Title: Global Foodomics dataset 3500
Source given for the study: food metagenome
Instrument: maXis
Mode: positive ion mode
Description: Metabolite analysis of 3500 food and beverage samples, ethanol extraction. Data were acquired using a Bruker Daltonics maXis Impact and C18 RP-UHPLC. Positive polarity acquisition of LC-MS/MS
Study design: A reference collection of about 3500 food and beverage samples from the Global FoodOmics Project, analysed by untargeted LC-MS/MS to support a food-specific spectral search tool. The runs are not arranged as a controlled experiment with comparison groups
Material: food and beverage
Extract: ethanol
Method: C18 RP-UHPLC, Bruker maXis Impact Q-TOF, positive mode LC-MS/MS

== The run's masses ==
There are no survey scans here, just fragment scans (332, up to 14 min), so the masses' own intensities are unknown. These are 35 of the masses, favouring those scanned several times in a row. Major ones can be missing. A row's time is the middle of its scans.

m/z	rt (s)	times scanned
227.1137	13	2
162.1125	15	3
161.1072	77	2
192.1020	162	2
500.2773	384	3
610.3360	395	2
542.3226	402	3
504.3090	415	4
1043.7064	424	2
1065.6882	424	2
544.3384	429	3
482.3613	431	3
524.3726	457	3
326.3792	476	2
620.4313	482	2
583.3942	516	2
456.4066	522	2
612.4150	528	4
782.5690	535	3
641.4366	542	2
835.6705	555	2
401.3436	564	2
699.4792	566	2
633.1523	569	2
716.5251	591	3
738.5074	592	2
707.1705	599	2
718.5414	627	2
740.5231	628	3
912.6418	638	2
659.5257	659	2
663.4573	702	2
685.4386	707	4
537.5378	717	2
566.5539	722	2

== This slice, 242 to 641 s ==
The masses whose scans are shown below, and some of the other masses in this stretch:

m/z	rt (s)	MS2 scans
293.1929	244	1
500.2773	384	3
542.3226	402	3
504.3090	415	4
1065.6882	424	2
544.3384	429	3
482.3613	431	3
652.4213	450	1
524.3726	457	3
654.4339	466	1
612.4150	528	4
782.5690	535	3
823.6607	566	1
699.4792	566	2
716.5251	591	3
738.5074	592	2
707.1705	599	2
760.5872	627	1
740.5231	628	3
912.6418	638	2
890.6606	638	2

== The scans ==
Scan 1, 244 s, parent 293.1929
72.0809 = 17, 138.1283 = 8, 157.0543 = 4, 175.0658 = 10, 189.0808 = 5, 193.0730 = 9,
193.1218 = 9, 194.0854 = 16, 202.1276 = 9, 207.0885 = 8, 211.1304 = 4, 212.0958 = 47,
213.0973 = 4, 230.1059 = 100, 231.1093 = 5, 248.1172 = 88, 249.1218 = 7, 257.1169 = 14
By mass alone: 72.0809 C4H10N+.

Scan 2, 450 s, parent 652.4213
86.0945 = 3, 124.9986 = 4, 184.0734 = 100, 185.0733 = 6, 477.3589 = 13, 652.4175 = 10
Tentatively the lipid PC 24:1;O2 (C32H62NO10P, [M+H]+). (p = 0.57).
Annotated peaks: 477.3589: C29H49O5+; 652.4175: C32H63NO10P+ precursor

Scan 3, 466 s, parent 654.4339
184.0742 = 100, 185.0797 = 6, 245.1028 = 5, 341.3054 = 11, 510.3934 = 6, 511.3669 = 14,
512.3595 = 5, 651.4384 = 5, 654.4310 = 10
Tentative composition C32H65NO10P+. (p = 0.64).
Annotated peaks: 245.1028: C11H17O6+; 341.3054: C21H41O3+; 510.3934: C26H57NO6P+; 654.4310: C32H65NO10P+ precursor

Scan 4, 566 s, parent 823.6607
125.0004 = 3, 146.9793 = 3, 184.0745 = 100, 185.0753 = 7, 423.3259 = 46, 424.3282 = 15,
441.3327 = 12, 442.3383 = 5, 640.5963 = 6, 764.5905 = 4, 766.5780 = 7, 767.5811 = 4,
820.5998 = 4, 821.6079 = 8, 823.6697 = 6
Tentative composition C46H93N2NaO6P+. A better scan would help confirm this. (p = 0.59)

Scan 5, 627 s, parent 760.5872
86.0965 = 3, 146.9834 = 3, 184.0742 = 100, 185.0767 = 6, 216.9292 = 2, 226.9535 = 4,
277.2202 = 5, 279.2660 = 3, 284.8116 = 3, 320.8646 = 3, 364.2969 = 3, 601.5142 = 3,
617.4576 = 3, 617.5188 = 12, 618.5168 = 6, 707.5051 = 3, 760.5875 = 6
Likely formula C42H82NO8P ([M+H]+, ion C42H83NO8P+). (p = 0.90) Class: Glycerophospholipids.

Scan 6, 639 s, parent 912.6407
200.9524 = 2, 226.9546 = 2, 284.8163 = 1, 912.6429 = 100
Lipid Hex2Cer 36:1;O2 (C48H91NO13, [M+Na]+); chains and positions are not fixed. This ion alone may not settle the call. (p = 0.92)

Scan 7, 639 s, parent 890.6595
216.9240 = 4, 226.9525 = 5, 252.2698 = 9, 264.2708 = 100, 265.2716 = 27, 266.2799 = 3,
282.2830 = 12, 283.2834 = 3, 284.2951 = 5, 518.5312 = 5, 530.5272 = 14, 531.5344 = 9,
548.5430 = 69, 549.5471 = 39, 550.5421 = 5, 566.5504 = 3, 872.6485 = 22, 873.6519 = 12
Comes out with scan 6, and the two masses fit one molecule, C48H91NO13, as [M+Na]+ there and [M+H]+ here. So this ion is probably C48H92NO13+.
Annotated peaks: 252.2698: C17H34N+; 284.2951: C18H38NO+; 518.5312: C35H68NO+; 530.5272: C36H68NO+; 548.5430: C36H70NO2+; 872.6485: C48H90NO12+ (loss of H2O); 873.6519: C48H91NO12+•

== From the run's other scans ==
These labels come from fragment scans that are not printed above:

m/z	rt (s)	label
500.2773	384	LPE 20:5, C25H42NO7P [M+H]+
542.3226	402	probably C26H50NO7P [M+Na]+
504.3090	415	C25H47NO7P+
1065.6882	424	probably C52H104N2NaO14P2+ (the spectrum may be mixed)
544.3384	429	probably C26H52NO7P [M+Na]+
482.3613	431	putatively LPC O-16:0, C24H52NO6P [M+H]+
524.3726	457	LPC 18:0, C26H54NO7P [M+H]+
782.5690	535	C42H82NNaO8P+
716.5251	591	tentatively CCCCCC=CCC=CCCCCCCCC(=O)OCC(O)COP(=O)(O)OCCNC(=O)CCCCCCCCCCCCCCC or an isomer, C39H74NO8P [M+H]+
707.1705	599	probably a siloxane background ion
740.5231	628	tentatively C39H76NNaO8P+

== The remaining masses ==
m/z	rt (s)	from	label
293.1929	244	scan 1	unassigned
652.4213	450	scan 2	tentatively PC 24:1;O2, C32H62NO10P [M+H]+
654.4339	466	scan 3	tentatively C32H65NO10P+
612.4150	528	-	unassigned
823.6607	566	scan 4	tentatively C46H93N2NaO6P+
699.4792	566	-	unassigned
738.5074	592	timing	probably [M+Na]+ of the molecule that gives 716.5251 (C39H74NO8P)
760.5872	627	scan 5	probably C42H82NO8P [M+H]+
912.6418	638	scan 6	likely Hex2Cer 36:1;O2, C48H91NO13 [M+Na]+
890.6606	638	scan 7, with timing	probably [M+H]+ of the molecule that gives 912.6418 (likely Hex2Cer 36:1;O2)

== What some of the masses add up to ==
- At 591 s, 2 masses probably come from one molecule, tentatively CCCCCC=CCC=CCCCCCCCC(=O)OCC(O)COP(=O)(O)OCCNC(=O)CCCCCCCCCCCCCCC or an isomer (C39H74NO8P): 716.5251 [M+H]+ and 738.5074 [M+Na]+.
- At 638 s, 2 masses probably come from one molecule, likely Hex2Cer 36:1;O2 (C48H91NO13): 912.6418 [M+Na]+ and 890.6606 [M+H]+.